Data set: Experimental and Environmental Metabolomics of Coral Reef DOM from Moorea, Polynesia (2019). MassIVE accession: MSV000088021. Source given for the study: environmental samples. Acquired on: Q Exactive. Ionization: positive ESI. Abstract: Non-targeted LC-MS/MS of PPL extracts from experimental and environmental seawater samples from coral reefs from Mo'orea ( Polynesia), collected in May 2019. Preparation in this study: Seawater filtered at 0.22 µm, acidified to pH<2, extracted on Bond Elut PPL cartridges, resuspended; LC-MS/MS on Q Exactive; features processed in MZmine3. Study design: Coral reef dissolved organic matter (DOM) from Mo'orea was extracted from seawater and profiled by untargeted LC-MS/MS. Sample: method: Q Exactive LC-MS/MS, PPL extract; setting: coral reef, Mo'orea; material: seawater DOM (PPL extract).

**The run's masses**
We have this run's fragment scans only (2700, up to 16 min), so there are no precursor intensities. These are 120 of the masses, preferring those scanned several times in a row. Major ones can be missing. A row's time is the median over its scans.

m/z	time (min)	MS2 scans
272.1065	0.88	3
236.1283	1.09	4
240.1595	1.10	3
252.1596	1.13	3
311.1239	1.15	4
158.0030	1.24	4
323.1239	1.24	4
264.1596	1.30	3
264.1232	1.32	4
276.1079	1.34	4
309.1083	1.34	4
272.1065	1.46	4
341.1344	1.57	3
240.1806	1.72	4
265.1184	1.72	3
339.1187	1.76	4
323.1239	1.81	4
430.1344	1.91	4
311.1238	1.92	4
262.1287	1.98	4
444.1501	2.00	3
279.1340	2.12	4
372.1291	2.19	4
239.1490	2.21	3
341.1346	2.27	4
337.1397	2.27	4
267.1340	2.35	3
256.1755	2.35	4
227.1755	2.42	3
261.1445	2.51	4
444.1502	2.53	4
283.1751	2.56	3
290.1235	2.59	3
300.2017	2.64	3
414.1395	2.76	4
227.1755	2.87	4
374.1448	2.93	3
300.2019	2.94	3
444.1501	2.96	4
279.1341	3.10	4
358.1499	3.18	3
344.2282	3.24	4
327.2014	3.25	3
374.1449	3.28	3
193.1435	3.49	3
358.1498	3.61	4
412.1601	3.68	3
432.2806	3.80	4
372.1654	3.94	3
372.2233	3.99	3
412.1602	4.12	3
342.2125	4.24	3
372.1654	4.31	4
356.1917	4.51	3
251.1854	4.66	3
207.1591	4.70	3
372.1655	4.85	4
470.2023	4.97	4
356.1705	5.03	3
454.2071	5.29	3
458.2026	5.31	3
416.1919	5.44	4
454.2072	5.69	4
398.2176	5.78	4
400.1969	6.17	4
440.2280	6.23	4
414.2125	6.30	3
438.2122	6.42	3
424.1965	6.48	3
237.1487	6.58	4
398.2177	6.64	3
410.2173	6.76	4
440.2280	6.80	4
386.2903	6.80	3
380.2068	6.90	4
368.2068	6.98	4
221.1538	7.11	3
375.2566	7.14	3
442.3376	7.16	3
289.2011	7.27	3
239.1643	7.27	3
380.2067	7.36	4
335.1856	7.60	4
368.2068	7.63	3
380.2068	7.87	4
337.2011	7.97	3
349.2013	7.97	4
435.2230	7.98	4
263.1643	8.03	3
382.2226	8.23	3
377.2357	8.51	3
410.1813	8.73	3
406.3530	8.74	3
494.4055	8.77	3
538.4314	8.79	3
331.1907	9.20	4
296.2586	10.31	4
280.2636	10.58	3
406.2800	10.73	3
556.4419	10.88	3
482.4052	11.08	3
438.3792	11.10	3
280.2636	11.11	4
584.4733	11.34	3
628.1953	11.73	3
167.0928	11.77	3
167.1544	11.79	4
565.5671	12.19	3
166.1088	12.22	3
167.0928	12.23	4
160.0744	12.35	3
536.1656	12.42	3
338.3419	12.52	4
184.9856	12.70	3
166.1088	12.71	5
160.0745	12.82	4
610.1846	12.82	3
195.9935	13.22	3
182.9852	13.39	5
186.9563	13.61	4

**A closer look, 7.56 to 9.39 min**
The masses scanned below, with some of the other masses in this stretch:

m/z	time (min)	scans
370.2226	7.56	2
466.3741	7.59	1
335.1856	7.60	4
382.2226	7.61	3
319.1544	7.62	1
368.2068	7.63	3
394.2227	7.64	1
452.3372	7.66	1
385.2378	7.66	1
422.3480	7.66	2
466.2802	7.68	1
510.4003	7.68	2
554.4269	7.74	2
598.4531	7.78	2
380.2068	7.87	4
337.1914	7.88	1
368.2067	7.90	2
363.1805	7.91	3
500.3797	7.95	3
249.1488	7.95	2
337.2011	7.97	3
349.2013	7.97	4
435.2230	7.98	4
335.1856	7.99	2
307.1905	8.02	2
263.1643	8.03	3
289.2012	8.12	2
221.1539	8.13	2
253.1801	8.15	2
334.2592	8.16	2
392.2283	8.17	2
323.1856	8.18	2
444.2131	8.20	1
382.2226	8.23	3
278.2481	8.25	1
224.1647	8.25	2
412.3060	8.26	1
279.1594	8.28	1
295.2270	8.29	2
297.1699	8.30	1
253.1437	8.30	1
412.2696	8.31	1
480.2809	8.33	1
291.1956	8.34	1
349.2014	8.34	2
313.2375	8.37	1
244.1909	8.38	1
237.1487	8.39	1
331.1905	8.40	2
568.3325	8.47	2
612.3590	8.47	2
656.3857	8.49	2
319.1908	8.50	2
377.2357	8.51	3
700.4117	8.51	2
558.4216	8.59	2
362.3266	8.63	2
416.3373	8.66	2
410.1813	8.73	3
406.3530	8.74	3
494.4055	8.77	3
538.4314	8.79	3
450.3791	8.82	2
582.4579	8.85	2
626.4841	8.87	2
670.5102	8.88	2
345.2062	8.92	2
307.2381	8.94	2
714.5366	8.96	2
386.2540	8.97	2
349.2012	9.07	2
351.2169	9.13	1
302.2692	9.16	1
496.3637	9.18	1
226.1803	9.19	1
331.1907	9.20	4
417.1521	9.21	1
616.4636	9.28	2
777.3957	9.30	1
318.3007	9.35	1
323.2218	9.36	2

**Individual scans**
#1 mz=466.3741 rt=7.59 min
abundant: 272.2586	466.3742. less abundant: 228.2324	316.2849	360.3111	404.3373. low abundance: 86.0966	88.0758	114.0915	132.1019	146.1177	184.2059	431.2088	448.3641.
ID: Tentative composition C24H52NO7+.
Peak assignments: 466.3742 C24H52NO7+ precursor; 448.3641 C24H50NO6+ (loss of H2O); 404.3373 C22H46NO5+ (loss of C2H6O2); 360.3111 C20H42NO4+; 316.2849 C18H38NO3+; 272.2586 C16H34NO2+; 228.2324 C14H30NO+; 184.2059 C12H26N+; 146.1177 C7H16NO2+; 132.1019 C6H14NO2+; 114.0915 C6H12NO+; 88.0758 C4H10NO+; 86.0966 C5H12N+

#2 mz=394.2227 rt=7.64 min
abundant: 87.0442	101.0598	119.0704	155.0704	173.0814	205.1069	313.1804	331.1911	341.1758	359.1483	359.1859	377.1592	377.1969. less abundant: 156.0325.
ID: C21H32NO6+; most likely C21H28O6 as [M+NH4]+. No structure assigned.
Peak assignments: 377.1969 C21H29O6+ (loss of NH3); 359.1859 C21H27O5+ (loss of H2O + NH3); 341.1758 C21H25O4+ (loss of 2 H2O + NH3); 331.1911 C20H27O4+ (loss of CH5NO2); 313.1804 C20H25O3+; 205.1069 C9H17O5+; 173.0814 C8H13O4+; 155.0704 C8H11O3+; 119.0704 C5H11O3+; 101.0598 C5H9O2+; 87.0442 C4H7O2+

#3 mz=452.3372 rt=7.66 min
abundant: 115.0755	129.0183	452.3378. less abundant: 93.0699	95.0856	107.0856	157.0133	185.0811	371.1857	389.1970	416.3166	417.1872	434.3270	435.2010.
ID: The ion is C26H46NO5+.
Peak assignments: 452.3378 C26H46NO5+ precursor; 434.3270 C26H44NO4+ (loss of H2O); 416.3166 C26H42NO3+ (loss of 2 H2O); 185.0811 C9H13O4+; 157.0133 C6H5O5+; 129.0183 C5H5O4+; 115.0755 C6H11O2+; 107.0856 C8H11+; 95.0856 C7H11+; 93.0699 C7H9+

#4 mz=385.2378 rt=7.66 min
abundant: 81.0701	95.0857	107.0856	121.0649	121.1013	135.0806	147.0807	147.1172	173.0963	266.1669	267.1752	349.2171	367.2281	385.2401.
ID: The ion is C24H33O4+. Likely class: Steroids and steroid derivatives.
Peak assignments: 385.2401 C24H33O4+ precursor; 367.2281 C24H31O3+ (loss of H2O); 349.2171 C24H29O2+ (loss of 2 H2O); 267.1752 C19H23O+; 266.1669 C19H22O+•; 173.0963 C12H13O+; 147.1172 C11H15+; 147.0807 C10H11O+; 135.0806 C9H11O+; 121.1013 C9H13+; 121.0649 C8H9O+; 107.0856 C8H11+; 95.0857 C7H11+; 81.0701 C6H9+

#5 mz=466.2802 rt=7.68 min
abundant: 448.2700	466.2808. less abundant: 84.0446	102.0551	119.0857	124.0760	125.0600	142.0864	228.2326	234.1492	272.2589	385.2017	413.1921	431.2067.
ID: The ion is C25H40NO7+.
Peak assignments: 466.2808 C25H40NO7+ precursor; 448.2700 C25H38NO6+ (loss of H2O); 385.2017 C23H29O5+; 272.2589 C16H34NO2+; 234.1492 C14H20NO2+; 228.2326 C14H30NO+; 142.0864 C7H12NO2+; 125.0600 C7H9O2+; 124.0760 C7H10NO+; 119.0857 C9H11+; 102.0551 C4H8NO2+; 84.0446 C4H6NO+

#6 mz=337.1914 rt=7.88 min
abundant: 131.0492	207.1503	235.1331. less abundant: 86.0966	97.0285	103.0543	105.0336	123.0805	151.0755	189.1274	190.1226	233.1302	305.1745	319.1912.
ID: By mass alone: 123.0805 C8H11O+, 103.0543 C8H7+, 97.0285 C5H5O2+, 86.0966 C5H12N+. Often a marker: 86.0966 (leucine or isoleucine immonium); isomers are possible.

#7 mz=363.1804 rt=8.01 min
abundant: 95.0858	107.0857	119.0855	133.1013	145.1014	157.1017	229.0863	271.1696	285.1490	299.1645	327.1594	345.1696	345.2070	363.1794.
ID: The ion is C20H27O6+.
Peak assignments: 363.1794 C20H27O6+ precursor; 345.1696 C20H25O5+ (loss of H2O); 327.1594 C20H23O4+ (loss of 2 H2O); 299.1645 C19H23O3+ (loss of CH2O2 + H2O); 285.1490 C18H21O3+ (loss of C2H6O3); 271.1696 C18H23O2+ (loss of C2H4O4); 229.0863 C14H13O3+; 157.1017 C12H13+; 145.1014 C11H13+; 133.1013 C10H13+; 119.0855 C9H11+; 107.0857 C8H11+; 95.0858 C7H11+

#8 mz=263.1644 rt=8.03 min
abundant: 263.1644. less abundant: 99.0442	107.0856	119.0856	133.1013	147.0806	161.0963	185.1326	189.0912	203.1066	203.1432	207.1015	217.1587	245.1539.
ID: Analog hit: artemisinin | CC1CCC2C(C)C(=O)OC3OC4(C)CCC1C32OO4 | [M+H-H2O]+ | delta -1.9793 | +CH2 -O. 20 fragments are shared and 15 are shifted. Ion formula C16H23O3+. The link is tentative.
Peak assignments: 263.1644 C16H23O3+ precursor; 245.1539 C16H21O2+ (loss of H2O); 217.1587 C15H21O+ (loss of CH2O2); 207.1015 C12H15O3+ (loss of C4H8); 203.1432 C14H19O+ (loss of C2H4O2); 189.0912 C12H13O2+ (loss of C4H10O); 185.1326 C14H17+ (loss of C2H6O3); 161.0963 C11H13O+; 147.0806 C10H11O+; 133.1013 C10H13+; 119.0856 C9H11+; 107.0856 C8H11+; 99.0442 C5H7O2+

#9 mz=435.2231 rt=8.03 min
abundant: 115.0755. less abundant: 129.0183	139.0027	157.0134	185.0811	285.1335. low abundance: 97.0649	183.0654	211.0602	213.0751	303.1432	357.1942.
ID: C20H35O10+; most likely C20H34O10 as [M+H]+. No structure assigned.
Peak assignments: 285.1335 C14H21O6+; 185.0811 C9H13O4+; 157.0134 C6H5O5+; 129.0183 C5H5O4+; 115.0755 C6H11O2+

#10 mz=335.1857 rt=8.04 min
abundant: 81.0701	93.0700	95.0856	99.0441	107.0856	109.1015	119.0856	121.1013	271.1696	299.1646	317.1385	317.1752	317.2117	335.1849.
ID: The ion is C19H27O5+.
Peak assignments: 335.1849 C19H27O5+ precursor; 317.1752 C19H25O4+ (loss of H2O); 299.1646 C19H23O3+ (loss of 2 H2O); 271.1696 C18H23O2+ (loss of CH2O2 + H2O); 121.1013 C9H13+; 119.0856 C9H11+; 109.1015 C8H13+; 107.0856 C8H11+; 99.0441 C5H7O2+; 95.0856 C7H11+; 93.0700 C7H9+; 81.0701 C6H9+

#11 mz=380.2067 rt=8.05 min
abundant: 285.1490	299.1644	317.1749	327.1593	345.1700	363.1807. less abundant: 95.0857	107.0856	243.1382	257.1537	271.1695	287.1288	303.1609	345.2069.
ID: C20H30NO6+; most likely C20H26O6 as [M+NH4]+. No structure assigned.
Peak assignments: 363.1807 C20H27O6+ (loss of NH3); 345.1700 C20H25O5+ (loss of H2O + NH3); 327.1593 C20H23O4+ (loss of 2 H2O + NH3); 317.1749 C19H25O4+ (loss of CH5NO2); 299.1644 C19H23O3+; 287.1288 C17H19O4+; 285.1490 C18H21O3+; 271.1695 C18H23O2+; 257.1537 C17H21O2+; 243.1382 C16H19O2+; 107.0856 C8H11+; 95.0857 C7H11+

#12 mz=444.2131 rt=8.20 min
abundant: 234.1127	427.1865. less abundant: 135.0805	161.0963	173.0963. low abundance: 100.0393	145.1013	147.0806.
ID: The ion is C23H30N3O6+. Likely class: Benzene and substituted derivatives.
Peak assignments: 427.1865 C23H27N2O6+ (loss of NH3); 234.1127 C13H16NO3+; 173.0963 C12H13O+; 161.0963 C11H13O+; 135.0805 C9H11O+

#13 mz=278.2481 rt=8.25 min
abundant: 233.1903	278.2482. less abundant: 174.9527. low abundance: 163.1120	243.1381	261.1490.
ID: The ion is C18H32NO+.
Peak assignments: 278.2482 C18H32NO+ precursor; 233.1903 C16H25O+ (loss of C2H7N); 163.1120 C11H15O+

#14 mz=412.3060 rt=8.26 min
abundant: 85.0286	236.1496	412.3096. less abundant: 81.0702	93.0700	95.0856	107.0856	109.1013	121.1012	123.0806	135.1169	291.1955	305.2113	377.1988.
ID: [M+H]+ of CAR 16:2;O, C23H41NO5 (rule-based lipid annotation). Only the carbons, unsaturation and extra oxygens of the chain are known.
Peak assignments: 412.3096 C23H42NO5+ precursor; 236.1496 C10H22NO5+; 135.1169 C10H15+; 123.0806 C8H11O+; 121.1012 C9H13+; 109.1013 C8H13+; 107.0856 C8H11+; 95.0856 C7H11+; 93.0700 C7H9+; 85.0286 C4H5O2+; 81.0702 C6H9+

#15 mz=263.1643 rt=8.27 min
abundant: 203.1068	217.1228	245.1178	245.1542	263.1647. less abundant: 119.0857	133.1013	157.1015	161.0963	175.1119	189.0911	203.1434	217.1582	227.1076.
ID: The ion is C16H23O3+.
Peak assignments: 263.1647 C16H23O3+ precursor; 245.1542 C16H21O2+ (loss of H2O); 217.1582 C15H21O+ (loss of CH2O2); 217.1228 C14H17O2+ (loss of C2H6O); 203.1434 C14H19O+ (loss of C2H4O2); 203.1068 C13H15O2+ (loss of C3H8O); 189.0911 C12H13O2+ (loss of C4H10O); 175.1119 C12H15O+ (loss of C4H8O2); 161.0963 C11H13O+; 157.1015 C12H13+; 133.1013 C10H13+; 119.0857 C9H11+

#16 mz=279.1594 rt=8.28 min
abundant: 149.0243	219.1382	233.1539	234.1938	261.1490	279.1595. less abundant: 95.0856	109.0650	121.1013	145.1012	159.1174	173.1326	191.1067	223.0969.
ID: The ion is C16H23O4+.
Peak assignments: 279.1595 C16H23O4+ precursor; 261.1490 C16H21O3+ (loss of H2O); 233.1539 C15H21O2+ (loss of CH2O2); 223.0969 C12H15O4+ (loss of C4H8); 219.1382 C14H19O2+ (loss of C2H4O2); 191.1067 C12H15O2+ (loss of C4H8O2); 173.1326 C13H17+; 159.1174 C12H15+; 149.0243 C8H5O3+; 145.1012 C11H13+; 121.1013 C9H13+; 109.0650 C7H9O+; 95.0856 C7H11+

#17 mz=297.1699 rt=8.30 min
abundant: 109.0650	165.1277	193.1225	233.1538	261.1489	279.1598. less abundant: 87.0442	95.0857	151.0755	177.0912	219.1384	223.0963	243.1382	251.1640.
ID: The ion is C16H25O5+.
Peak assignments: 279.1598 C16H23O4+ (loss of H2O); 261.1489 C16H21O3+ (loss of 2 H2O); 251.1640 C15H23O3+ (loss of CH2O2); 243.1382 C16H19O2+ (loss of 3 H2O); 233.1538 C15H21O2+ (loss of CH2O2 + H2O); 223.0963 C12H15O4+ (loss of C4H10O); 219.1384 C14H19O2+ (loss of C2H6O3); 193.1225 C12H17O2+; 177.0912 C11H13O2+; 165.1277 C11H17O+; 151.0755 C9H11O2+; 109.0650 C7H9O+; 95.0857 C7H11+; 87.0442 C4H7O2+

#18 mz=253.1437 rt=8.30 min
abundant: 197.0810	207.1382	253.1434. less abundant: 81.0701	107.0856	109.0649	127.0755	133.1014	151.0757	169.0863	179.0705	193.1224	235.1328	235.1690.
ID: C14H21O4+; most likely C14H20O4 as [M+H]+. No structure assigned.
Peak assignments: 253.1434 C14H21O4+ precursor; 235.1328 C14H19O3+ (loss of H2O); 207.1382 C13H19O2+ (loss of CH2O2); 197.0810 C10H13O4+ (loss of C4H8); 193.1224 C12H17O2+ (loss of C2H4O2); 179.0705 C10H11O3+ (loss of C4H10O); 169.0863 C9H13O3+ (loss of C5H8O); 151.0757 C9H11O2+; 133.1014 C10H13+; 127.0755 C7H11O2+; 109.0649 C7H9O+; 107.0856 C8H11+; 81.0701 C6H9+

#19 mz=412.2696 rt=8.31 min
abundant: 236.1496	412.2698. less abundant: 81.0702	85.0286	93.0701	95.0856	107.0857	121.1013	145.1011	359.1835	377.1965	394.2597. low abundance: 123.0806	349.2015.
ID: The ion is C22H38NO6+.
Peak assignments: 412.2698 C22H38NO6+ precursor; 394.2597 C22H36NO5+ (loss of H2O); 349.2015 C20H29O5+; 236.1496 C10H22NO5+; 145.1011 C11H13+; 123.0806 C8H11O+; 121.1013 C9H13+; 107.0857 C8H11+; 95.0856 C7H11+; 93.0701 C7H9+; 85.0286 C4H5O2+; 81.0702 C6H9+

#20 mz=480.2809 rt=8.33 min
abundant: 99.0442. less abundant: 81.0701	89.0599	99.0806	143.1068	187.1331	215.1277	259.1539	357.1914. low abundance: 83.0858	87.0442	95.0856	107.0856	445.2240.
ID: C22H42NO10+; most likely C22H38O10 as [M+NH4]+. No structure assigned.
Peak assignments: 259.1539 C13H23O5+; 215.1277 C11H19O4+; 187.1331 C10H19O3+; 143.1068 C8H15O2+; 99.0806 C6H11O+; 99.0442 C5H7O2+; 89.0599 C4H9O2+; 81.0701 C6H9+

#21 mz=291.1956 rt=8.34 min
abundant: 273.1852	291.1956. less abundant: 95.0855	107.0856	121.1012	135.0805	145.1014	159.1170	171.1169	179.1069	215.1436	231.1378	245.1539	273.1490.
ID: The ion is C18H27O3+.
Peak assignments: 291.1956 C18H27O3+ precursor; 273.1852 C18H25O2+ (loss of H2O); 245.1539 C16H21O2+ (loss of C2H6O); 231.1378 C15H19O2+ (loss of C3H8O); 215.1436 C15H19O+ (loss of C3H8O2); 179.1069 C11H15O2+; 171.1169 C13H15+; 159.1170 C12H15+; 145.1014 C11H13+; 135.0805 C9H11O+; 121.1012 C9H13+; 107.0856 C8H11+; 95.0855 C7H11+

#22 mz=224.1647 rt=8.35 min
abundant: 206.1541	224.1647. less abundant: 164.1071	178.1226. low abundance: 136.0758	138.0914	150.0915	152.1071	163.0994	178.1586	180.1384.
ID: C13H22NO2+; most likely C13H21NO2 as [M+H]+. No structure assigned.
Peak assignments: 224.1647 C13H22NO2+ precursor; 206.1541 C13H20NO+ (loss of H2O); 178.1226 C11H16NO+ (loss of C2H6O); 164.1071 C10H14NO+ (loss of C3H8O); 152.1071 C9H14NO+ (loss of C4H8O)

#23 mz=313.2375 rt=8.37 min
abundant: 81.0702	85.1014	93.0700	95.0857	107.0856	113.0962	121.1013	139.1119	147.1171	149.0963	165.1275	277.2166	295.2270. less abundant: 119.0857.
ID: The ion is C18H33O4+.
Peak assignments: 295.2270 C18H31O3+ (loss of H2O); 277.2166 C18H29O2+ (loss of 2 H2O); 165.1275 C11H17O+; 149.0963 C10H13O+; 147.1171 C11H15+; 139.1119 C9H15O+; 121.1013 C9H13+; 119.0857 C9H11+; 113.0962 C7H13O+; 107.0856 C8H11+; 95.0857 C7H11+; 93.0700 C7H9+; 85.1014 C6H13+; 81.0702 C6H9+
Candidates for C18H32O4 [M+H]+, with the chance of each: 10,12-dioxooctadecanoic acid, CCCCCCC(=O)CC(=O)CCCCCCCCC(=O)O (13%); something else (87%)

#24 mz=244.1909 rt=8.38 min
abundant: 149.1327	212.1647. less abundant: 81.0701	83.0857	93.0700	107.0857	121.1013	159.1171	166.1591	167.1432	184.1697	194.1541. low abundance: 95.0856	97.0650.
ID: C13H26NO3+; most likely C13H25NO3 as [M+H]+. No structure assigned. Likely class: Fatty Acyls.
Peak assignments: 212.1647 C12H22NO2+ (loss of CH4O); 194.1541 C12H20NO+; 184.1697 C11H22NO+ (loss of C2H4O2); 167.1432 C11H19O+ (loss of C2H7NO2); 166.1591 C11H20N+ (loss of C2H6O3); 159.1171 C12H15+; 149.1327 C11H17+; 121.1013 C9H13+; 107.0857 C8H11+; 97.0650 C6H9O+; 95.0856 C7H11+; 93.0700 C7H9+; 83.0857 C6H11+; 81.0701 C6H9+

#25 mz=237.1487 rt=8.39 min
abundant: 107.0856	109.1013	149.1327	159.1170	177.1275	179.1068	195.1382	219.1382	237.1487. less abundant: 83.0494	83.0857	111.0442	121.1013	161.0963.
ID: C14H21O3+; most likely C14H20O3 as [M+H]+. No structure assigned.
Peak assignments: 237.1487 C14H21O3+ precursor; 219.1382 C14H19O2+ (loss of H2O); 195.1382 C12H19O2+ (loss of C2H2O); 179.1068 C11H15O2+ (loss of C3H6O); 177.1275 C12H17O+ (loss of C2H4O2); 161.0963 C11H13O+ (loss of C3H8O2); 159.1170 C12H15+ (loss of C2H6O3); 149.1327 C11H17+ (loss of C3H4O3); 121.1013 C9H13+; 111.0442 C6H7O2+; 109.1013 C8H13+; 107.0856 C8H11+; 83.0857 C6H11+; 83.0494 C5H7O+

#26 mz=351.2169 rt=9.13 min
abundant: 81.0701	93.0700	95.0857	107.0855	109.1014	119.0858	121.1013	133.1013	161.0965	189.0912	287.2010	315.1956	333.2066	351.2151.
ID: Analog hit: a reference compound | CC1CCC2(CO)C(C(=O)O)=CCCC2C1(C)CCC(CO)CCO | [M+H-2H2O]+ | delta +31.9898 | +O2. 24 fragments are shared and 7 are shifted. That gives C20H31O5+. The scaffold is a hypothesis.
Peak assignments: 351.2151 C20H31O5+ precursor; 333.2066 C20H29O4+ (loss of H2O); 315.1956 C20H27O3+ (loss of 2 H2O); 287.2010 C19H27O2+ (loss of CH2O2 + H2O); 189.0912 C12H13O2+; 161.0965 C11H13O+; 133.1013 C10H13+; 121.1013 C9H13+; 119.0858 C9H11+; 109.1014 C8H13+; 107.0855 C8H11+; 95.0857 C7H11+; 93.0700 C7H9+; 81.0701 C6H9+

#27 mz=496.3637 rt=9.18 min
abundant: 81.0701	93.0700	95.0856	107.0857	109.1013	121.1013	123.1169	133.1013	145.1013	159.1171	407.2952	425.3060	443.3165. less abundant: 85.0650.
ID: Level 3: related to the [M+NH4]+ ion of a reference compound, CCC1C(O)C2C(CC(O)C3(C)C(C(C)CC(C)C(=O)O)CCC23)C2(C)CCC(O)CC12, with +CO (+27.9949 Da). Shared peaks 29, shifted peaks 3. Likely C28H46O6, observed as [M+NH4]+. The formula is firmer than the structure.
Peak assignments: 443.3165 C28H43O4+ (loss of 2 H2O + NH3); 425.3060 C28H41O3+; 159.1171 C12H15+; 145.1013 C11H13+; 133.1013 C10H13+; 123.1169 C9H15+; 121.1013 C9H13+; 109.1013 C8H13+; 107.0857 C8H11+; 95.0856 C7H11+; 93.0700 C7H9+; 81.0701 C6H9+

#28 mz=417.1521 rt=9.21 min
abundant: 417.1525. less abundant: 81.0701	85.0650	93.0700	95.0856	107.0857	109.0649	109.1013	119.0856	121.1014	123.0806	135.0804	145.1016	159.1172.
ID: C20H26NaO8+; most likely C20H26O8 as [M+Na]+. No structure assigned.
Peak assignments: 417.1525 C20H26NaO8+ precursor; 159.1172 C12H15+; 145.1016 C11H13+; 135.0804 C9H11O+; 123.0806 C8H11O+; 121.1014 C9H13+; 119.0856 C9H11+; 109.1013 C8H13+; 109.0649 C7H9O+; 107.0857 C8H11+; 95.0856 C7H11+; 93.0700 C7H9+; 85.0650 C5H9O+; 81.0701 C6H9+
Candidates for C20H26O8 [M+Na]+, with the chance of each: 6-[2-(5-carboxypentoxycarbonyl)benzoyl]oxyhexanoic acid, O=C(O)CCCCCOC(=O)c1ccccc1C(=O)OCCCCCC(=O)O (13%); something else (87%)

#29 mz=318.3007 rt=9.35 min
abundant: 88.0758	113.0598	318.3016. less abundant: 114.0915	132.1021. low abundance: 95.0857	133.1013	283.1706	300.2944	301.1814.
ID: C18H40NO3+; most likely C18H39NO3 as [M+H]+. No structure assigned. Likely class: Organooxygen compounds.
Peak assignments: 318.3016 C18H40NO3+ precursor; 132.1021 C6H14NO2+; 114.0915 C6H12NO+; 113.0598 C6H9O2+; 88.0758 C4H10NO+

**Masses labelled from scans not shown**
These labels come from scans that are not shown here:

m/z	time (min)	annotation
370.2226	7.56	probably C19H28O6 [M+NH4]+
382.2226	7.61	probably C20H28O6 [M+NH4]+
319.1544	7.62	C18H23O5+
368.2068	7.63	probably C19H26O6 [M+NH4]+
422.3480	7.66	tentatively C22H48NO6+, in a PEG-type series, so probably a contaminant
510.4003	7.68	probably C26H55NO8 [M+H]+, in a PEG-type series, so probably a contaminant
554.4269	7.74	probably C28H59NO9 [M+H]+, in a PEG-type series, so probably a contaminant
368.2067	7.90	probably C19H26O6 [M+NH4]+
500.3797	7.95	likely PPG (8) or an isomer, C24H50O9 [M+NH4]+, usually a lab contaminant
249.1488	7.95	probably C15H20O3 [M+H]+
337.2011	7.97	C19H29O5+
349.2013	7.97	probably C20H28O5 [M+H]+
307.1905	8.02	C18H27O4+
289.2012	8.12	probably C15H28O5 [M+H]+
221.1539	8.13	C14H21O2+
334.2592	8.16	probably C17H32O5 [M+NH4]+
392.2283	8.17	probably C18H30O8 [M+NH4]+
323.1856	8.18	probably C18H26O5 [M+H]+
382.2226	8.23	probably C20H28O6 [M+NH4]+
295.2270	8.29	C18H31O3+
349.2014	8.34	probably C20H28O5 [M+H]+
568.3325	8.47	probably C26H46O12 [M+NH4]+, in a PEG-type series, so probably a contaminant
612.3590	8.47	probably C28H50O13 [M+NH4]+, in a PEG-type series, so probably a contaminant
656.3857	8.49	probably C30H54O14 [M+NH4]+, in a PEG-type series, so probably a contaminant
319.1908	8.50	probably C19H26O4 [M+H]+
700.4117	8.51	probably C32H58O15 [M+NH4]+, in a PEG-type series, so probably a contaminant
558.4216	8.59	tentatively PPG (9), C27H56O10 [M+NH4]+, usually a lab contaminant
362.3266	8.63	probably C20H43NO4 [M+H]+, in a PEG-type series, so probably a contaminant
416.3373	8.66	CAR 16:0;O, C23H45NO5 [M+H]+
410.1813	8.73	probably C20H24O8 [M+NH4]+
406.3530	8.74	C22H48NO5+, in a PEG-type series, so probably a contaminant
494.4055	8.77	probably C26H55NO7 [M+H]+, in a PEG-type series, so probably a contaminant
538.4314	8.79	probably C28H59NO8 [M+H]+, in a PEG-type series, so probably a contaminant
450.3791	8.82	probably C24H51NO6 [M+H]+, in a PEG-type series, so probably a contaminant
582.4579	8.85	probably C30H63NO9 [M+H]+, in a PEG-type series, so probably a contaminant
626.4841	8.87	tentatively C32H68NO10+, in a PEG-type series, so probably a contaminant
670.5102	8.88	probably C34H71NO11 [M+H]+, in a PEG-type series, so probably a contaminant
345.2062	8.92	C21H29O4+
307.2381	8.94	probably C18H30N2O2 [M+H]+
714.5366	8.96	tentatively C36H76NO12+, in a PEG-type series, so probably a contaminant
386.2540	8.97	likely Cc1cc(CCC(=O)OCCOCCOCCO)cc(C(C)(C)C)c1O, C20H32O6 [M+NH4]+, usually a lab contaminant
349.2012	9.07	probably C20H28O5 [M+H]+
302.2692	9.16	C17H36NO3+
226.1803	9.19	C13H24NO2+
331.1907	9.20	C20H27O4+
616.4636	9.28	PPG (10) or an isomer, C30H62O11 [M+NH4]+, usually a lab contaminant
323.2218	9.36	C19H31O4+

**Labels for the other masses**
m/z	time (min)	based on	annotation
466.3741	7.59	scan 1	tentatively C24H52NO7+, in a PEG-type series, so probably a contaminant
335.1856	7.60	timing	probably [M+H-H2O]+ of the molecule that gives 370.2226 (C19H28O6)
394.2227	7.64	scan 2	probably C21H28O6 [M+NH4]+
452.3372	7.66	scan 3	C26H46NO5+
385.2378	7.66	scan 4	C24H33O4+
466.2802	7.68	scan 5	C25H40NO7+
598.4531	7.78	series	probably an ethoxylated polymer, in a series 44.026 Da apart in neutral mass
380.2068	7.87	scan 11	probably C20H26O6 [M+NH4]+
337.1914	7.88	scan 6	unassigned
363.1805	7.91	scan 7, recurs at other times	C20H27O6+ (perhaps background, or a peak's tail)
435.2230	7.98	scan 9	probably C20H34O10 [M+H]+
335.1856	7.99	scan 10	C19H27O5+
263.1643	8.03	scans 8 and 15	C16H23O3+
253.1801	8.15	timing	probably [M+H-2H2O]+ of the molecule that gives 289.2012 (C15H28O5)
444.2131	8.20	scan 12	C23H30N3O6+
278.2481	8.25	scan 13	C18H32NO+
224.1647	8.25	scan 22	probably C13H21NO2 [M+H]+
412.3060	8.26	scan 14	CAR 16:2;O, C23H41NO5 [M+H]+
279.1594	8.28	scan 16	C16H23O4+
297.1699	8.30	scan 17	C16H25O5+
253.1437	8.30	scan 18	probably C14H20O4 [M+H]+
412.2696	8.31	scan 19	C22H38NO6+
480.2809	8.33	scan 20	probably C22H38O10 [M+NH4]+, in a PEG-type series, so probably a contaminant
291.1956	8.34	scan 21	C18H27O3+
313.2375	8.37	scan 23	C18H33O4+
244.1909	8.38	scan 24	probably C13H25NO3 [M+H]+
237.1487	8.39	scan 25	probably C14H20O3 [M+H]+
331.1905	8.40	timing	probably [M+H-H2O]+ of the molecule that gives 349.2014 (C20H28O5)
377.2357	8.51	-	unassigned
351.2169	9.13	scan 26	C20H31O5+
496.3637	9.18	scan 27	probably C28H46O6 [M+NH4]+
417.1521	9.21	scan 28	probably C20H26O8 [M+Na]+
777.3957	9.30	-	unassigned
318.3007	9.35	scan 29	probably C18H39NO3 [M+H]+, in a PEG-type series, so probably a contaminant

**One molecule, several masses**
- At 7.56 min, 2 masses probably come from one molecule, C19H28O6: 370.2226 [M+NH4]+ and 335.1856 [M+H-H2O]+.
- At 8.12 min, 2 masses probably come from one molecule, C15H28O5: 289.2012 [M+H]+ and 253.1801 [M+H-2H2O]+.
- At 8.34 min, 2 masses probably come from one molecule, C20H28O5: 349.2014 [M+H]+ and 331.1905 [M+H-H2O]+.